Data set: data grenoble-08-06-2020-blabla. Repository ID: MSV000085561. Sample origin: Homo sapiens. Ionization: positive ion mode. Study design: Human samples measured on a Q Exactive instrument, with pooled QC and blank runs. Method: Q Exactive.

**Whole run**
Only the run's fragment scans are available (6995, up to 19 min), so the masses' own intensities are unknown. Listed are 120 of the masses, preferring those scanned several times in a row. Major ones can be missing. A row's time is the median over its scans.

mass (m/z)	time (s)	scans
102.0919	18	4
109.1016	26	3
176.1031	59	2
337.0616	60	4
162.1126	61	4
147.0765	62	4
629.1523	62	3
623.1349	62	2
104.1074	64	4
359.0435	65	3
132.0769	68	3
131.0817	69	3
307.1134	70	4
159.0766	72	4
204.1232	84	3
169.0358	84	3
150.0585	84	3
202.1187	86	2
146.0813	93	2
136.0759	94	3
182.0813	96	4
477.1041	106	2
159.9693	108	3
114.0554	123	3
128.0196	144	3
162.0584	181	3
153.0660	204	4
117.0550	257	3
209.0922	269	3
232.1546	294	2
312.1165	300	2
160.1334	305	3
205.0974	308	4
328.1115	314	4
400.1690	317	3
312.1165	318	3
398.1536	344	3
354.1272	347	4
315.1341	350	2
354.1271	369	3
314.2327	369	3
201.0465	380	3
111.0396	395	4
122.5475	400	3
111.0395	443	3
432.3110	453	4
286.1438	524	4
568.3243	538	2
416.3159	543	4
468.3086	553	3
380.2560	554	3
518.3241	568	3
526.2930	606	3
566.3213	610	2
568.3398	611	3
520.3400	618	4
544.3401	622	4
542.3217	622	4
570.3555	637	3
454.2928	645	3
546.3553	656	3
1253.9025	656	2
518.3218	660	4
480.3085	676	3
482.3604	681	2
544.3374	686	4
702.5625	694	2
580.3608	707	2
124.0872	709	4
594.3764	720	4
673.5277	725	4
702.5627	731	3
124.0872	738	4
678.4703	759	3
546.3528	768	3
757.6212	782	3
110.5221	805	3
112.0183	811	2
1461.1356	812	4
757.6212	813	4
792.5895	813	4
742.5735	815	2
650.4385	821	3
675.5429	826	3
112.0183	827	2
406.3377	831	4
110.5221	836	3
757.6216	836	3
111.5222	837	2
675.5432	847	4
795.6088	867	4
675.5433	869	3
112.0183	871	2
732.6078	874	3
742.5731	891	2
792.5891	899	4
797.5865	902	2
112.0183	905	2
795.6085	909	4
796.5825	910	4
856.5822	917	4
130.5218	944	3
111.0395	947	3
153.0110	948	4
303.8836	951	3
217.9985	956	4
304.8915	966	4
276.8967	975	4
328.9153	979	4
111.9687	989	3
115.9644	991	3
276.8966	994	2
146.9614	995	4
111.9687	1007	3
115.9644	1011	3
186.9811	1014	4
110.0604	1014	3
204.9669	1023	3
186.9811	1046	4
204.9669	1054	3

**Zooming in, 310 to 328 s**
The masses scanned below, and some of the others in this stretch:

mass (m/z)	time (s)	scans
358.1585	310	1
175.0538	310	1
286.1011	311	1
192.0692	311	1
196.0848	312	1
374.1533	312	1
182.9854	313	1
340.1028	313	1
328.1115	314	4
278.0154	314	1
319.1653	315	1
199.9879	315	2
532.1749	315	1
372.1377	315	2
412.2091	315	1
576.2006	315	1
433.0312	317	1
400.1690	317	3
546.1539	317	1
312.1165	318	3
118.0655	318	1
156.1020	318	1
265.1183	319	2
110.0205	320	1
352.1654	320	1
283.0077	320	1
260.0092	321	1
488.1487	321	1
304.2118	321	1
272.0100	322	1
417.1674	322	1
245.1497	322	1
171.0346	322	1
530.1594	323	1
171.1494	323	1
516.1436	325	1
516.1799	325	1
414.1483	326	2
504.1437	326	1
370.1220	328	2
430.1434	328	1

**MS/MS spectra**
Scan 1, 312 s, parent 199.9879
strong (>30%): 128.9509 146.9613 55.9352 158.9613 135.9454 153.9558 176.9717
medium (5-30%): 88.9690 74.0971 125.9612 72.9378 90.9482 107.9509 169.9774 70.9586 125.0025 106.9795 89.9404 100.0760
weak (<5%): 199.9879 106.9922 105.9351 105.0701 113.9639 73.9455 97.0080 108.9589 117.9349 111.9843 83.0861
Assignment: Reads as inorganic or metal-containing ion. Confidence 0.80.

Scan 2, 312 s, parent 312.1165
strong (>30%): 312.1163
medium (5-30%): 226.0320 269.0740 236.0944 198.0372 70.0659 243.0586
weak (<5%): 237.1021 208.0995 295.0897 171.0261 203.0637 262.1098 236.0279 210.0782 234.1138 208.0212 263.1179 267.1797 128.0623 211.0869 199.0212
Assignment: [M+H]+ of C17H17N3OS; best candidate, uncertain: 6-piperazin-1-ylbenzo[b][1,4]benzothiazepin-2-ol, Oc1ccc2c(c1)Sc1ccccc1C(N1CCNCC1)=N2. Confidence 0.66. Likely class: Benzothiazepines.
Annotated peaks: 312.1163 C17H18N3OS+ (precursor); 263.1179 C17H15N2O+ (loss of H3NS); 243.0586 C13H11N2OS+ (loss of C4H7N); 236.0944 C15H12N2O+•; 226.0320 C13H8NOS+ (loss of C4H10N2); 208.0995 C14H12N2+•; 203.0637 C11H11N2S+; 198.0372 C12H8NS+; 171.0261 C11H7S+; 70.0659 C4H8N+
Structure candidates for C17H17N3OS [M+H]+, most likely first: 6-piperazin-1-ylbenzo[b][1,4]benzothiazepin-2-ol, Oc1ccc2c(c1)Sc1ccccc1C(N1CCNCC1)=N2, p=0.66; 6-piperazin-1-ylbenzo[b][1,4]benzothiazepin-9-ol, Oc1ccc2c(c1)Sc1ccccc1N=C2N1CCNCC1, p=0.05; not listed, p=0.29

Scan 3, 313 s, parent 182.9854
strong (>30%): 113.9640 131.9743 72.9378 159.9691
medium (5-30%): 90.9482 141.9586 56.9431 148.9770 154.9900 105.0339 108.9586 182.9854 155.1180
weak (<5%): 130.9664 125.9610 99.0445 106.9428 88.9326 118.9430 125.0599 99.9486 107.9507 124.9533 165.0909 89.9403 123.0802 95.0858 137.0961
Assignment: Reads as inorganic or metal-containing ion. Confidence 0.80.

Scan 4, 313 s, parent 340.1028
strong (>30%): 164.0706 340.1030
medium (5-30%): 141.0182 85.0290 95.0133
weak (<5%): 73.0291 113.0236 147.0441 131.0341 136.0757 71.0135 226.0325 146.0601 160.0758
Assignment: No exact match. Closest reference: Indoxyl-beta-glucuronide, O=C(O)C1OC(Oc2c[nH]c3ccccc23)C(O)C(O)C1O ([M+H]+ 310.0921), shifted by +30.0106 (+CH2O). Likely C15H17NO8, observed as [M+H]+. Treat the relationship as a lead only.
Annotated peaks: 340.1030 C15H18NO8+ (precursor); 164.0706 C9H10NO2+; 146.0601 C9H8NO+; 136.0757 C8H10NO+; 131.0341 C5H7O4+; 113.0236 C5H5O3+; 85.0290 C4H5O2+; 71.0135 C3H3O2+

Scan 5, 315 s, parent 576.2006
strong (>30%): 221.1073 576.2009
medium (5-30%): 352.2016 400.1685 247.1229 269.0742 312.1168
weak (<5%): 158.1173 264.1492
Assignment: C27H34N3O9S+; most likely C27H33N3O9S as [M+H]+. No structure assigned. Confidence 0.98.
Annotated peaks: 576.2009 C27H34N3O9S+ (precursor); 352.2016 C18H28N2O5+•; 312.1168 C17H18N3OS+; 247.1229 C17H15N2+; 221.1073 C15H13N2+; 158.1173 C8H16NO2+

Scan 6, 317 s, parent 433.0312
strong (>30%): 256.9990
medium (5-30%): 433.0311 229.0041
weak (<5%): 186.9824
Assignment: C15H15Cl2N4O7+; most likely C15H14Cl2N4O7 as [M+H]+. No structure assigned. Confidence 0.98.
Annotated peaks: 433.0311 C15H15Cl2N4O7+ (precursor); 256.9990 C8H11Cl2O5+
Structure candidates for C15H14Cl2N4O7 [M+H]+, most likely first: Nc1nc(=O)c(-c2cccc(Cl)c2Cl)nn1C1OC(C(=O)O)C(O)C(O)C1O, p=0.46; Nc1nnc(-c2cccc(Cl)c2Cl)c(=O)n1C1OC(C(=O)O)C(O)C(O)C1O (in silico), p=0.06; not listed, p=0.48

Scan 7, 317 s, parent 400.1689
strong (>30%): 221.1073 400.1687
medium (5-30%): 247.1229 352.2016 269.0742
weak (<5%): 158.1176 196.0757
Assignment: The ion is C21H26N3O3S+. Confidence 1.00. Likely class: Benzothiazepines. May be an in-source fragment.
Annotated peaks: 400.1687 C21H26N3O3S+ (precursor); 221.1073 C15H13N2+; 158.1176 C8H16NO2+

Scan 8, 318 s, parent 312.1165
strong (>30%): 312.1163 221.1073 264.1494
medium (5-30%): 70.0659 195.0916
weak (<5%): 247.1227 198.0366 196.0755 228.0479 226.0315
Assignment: [M+H]+ of C17H17N3OS, probably 6-piperazin-1-ylbenzo[b][1,4]benzothiazepine 11-oxide, O=S1c2ccccc2N=C(N2CCNCC2)c2ccccc21. Confidence 0.77. Likely class: Benzothiazepines.
Annotated peaks: 312.1163 C17H18N3OS+ (precursor); 221.1073 C15H13N2+ (loss of C2H5NOS); 195.0916 C13H11N2+; 70.0659 C4H8N+
Structure candidates for C17H17N3OS [M+H]+, most likely first: 6-piperazin-1-ylbenzo[b][1,4]benzothiazepine 11-oxide, O=S1c2ccccc2N=C(N2CCNCC2)c2ccccc21, p=0.77; not listed, p=0.23

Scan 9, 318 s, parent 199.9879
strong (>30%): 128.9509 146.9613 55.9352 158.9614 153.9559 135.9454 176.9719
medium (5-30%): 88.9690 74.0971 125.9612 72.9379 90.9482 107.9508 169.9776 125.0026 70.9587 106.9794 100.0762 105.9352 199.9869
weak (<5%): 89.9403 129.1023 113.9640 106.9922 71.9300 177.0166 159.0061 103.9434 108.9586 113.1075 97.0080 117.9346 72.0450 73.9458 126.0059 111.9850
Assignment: Reads as inorganic or metal-containing ion. Confidence 0.80.

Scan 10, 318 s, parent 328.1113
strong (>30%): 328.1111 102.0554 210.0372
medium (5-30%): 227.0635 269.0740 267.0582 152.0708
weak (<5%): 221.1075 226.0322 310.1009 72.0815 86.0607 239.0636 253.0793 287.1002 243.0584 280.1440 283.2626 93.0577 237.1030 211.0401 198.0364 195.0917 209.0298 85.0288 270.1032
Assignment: Ion formula probably C17H18N3O2S+. A better scan would help confirm this. Confidence 0.70.
Annotated peaks: 328.1111 C17H18N3O2S+ (precursor); 310.1009 C17H16N3OS+ (loss of H2O); 226.0322 C13H8NOS+; 221.1075 C15H13N2+; 210.0372 C13H8NS+; 152.0708 C8H10NO2+; 102.0554 C4H8NO2+; 86.0607 C4H8NO+; 72.0815 C4H10N+
Structure candidates for C17H17N3O2S [M+H]+, most likely first: CC(=O)NCCN=C1Nc2ccccc2S(=O)c2ccccc21 (in silico), p=0.10; not listed, p=0.90

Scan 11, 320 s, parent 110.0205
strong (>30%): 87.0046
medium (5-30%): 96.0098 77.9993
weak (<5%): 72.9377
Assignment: Reads as inorganic or metal-containing ion. Confidence 0.92.

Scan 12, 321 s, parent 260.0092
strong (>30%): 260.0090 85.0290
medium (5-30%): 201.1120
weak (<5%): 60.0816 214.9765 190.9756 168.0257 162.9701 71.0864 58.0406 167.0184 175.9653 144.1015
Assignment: Fragments with one fitting formula: 85.0290 C4H5O2+. Often a marker: 85.0290 (the acylcarnitine marker); isomers are possible.

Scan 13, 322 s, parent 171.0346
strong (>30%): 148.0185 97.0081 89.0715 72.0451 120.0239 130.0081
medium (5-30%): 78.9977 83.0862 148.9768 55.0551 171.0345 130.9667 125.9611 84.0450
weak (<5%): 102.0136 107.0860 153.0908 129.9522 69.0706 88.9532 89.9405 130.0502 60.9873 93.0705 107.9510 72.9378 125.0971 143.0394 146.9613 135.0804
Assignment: Fragments with one fitting formula: 84.0450 C4H6NO+.

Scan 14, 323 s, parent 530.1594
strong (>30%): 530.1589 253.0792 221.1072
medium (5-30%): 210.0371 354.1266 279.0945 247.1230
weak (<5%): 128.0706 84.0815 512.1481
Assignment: C25H28N3O8S+; most likely C25H27N3O8S as [M+H]+. No structure assigned. Confidence 0.96. Likely class: Benzothiazepines.
Annotated peaks: 530.1589 C25H28N3O8S+ (precursor); 247.1230 C17H15N2+; 221.1072 C15H13N2+

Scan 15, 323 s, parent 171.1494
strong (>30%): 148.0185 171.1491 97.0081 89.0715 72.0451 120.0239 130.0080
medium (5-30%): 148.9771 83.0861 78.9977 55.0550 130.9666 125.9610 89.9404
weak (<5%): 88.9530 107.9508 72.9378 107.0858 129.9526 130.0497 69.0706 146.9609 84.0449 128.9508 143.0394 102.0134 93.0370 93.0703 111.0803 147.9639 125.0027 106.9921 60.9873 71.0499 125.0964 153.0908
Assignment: C9H19N2O+; most likely C9H18N2O as [M+H]+. No structure assigned. Much of the strong signal is not assigned to this ion.

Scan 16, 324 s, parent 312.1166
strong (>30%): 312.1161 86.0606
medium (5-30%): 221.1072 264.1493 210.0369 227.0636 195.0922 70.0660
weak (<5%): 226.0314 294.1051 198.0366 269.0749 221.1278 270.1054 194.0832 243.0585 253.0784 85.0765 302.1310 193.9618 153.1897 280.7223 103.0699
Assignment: [M+H]+ of C17H17N3OS; best candidate, uncertain: 6-piperazin-1-ylbenzo[b][1,4]benzothiazepine 11-oxide, O=S1c2ccccc2N=C(N2CCNCC2)c2ccccc21. Confidence 0.54.
Annotated peaks: 312.1161 C17H18N3OS+ (precursor); 269.0749 C15H13N2OS+ (loss of C2H5N); 227.0636 C13H11N2S+ (loss of C4H7NO); 221.1072 C15H13N2+ (loss of C2H5NOS); 195.0922 C13H11N2+; 86.0606 C4H8NO+; 70.0660 C4H8N+
Structure candidates for C17H17N3OS [M+H]+, most likely first: 6-piperazin-1-ylbenzo[b][1,4]benzothiazepine 11-oxide, O=S1c2ccccc2N=C(N2CCNCC2)c2ccccc21, p=0.54; CC(=O)NCCN=C1Nc2ccccc2Sc2ccccc21 (in silico), p=0.03; not listed, p=0.43

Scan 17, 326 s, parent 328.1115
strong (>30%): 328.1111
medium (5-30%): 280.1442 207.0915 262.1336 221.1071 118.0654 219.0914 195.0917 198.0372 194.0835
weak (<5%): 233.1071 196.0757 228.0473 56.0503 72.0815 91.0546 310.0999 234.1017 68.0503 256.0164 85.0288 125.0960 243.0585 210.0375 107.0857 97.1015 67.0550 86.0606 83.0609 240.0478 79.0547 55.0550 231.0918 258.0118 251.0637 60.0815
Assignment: C17H18N3O2S+; most likely C17H17N3O2S as [M+H]+. No structure assigned.

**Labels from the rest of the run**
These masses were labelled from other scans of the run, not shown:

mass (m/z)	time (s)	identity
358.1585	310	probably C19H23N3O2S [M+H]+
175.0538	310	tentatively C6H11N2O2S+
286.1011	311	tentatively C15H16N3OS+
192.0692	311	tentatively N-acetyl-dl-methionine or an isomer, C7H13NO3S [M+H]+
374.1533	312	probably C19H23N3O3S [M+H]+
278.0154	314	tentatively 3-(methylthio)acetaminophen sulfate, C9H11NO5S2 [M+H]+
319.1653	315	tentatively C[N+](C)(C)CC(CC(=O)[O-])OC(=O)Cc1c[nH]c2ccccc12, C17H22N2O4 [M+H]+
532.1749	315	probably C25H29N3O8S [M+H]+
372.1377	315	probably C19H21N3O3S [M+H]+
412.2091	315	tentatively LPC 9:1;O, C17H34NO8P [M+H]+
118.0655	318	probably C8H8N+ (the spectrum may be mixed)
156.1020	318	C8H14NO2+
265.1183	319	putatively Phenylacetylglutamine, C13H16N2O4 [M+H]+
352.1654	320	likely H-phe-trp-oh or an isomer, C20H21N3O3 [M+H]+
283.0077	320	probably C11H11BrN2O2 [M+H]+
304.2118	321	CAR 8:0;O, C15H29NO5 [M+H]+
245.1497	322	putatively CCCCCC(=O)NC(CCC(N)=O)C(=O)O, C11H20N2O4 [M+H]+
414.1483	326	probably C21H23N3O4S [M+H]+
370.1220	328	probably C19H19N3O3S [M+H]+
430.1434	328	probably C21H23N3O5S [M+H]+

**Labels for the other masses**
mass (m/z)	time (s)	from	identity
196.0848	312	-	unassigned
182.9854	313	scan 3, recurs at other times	probably an inorganic or metal-containing ion (perhaps background, or a peak's tail)
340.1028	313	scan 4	probably C15H17NO8 [M+H]+
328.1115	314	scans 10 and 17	probably C17H17N3O2S [M+H]+
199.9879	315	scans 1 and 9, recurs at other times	probably an inorganic or metal-containing ion (perhaps background, or a peak's tail)
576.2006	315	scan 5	probably C27H33N3O9S [M+H]+
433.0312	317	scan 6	probably C15H14Cl2N4O7 [M+H]+
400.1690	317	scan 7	C21H26N3O3S+
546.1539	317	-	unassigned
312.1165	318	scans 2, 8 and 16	likely 6-piperazin-1-ylbenzo[b][1,4]benzothiazepine 11-oxide, C17H17N3OS [M+H]+
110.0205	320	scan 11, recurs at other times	probably an inorganic or metal-containing ion (perhaps background, or a peak's tail)
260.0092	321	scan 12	unassigned
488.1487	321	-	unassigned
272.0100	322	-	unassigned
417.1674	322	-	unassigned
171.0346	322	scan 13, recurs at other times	unassigned (perhaps background, or a peak's tail)
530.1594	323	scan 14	probably C25H27N3O8S [M+H]+
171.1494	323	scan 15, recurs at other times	probably C9H18N2O [M+H]+ (the spectrum may be mixed) (perhaps background, or a peak's tail)
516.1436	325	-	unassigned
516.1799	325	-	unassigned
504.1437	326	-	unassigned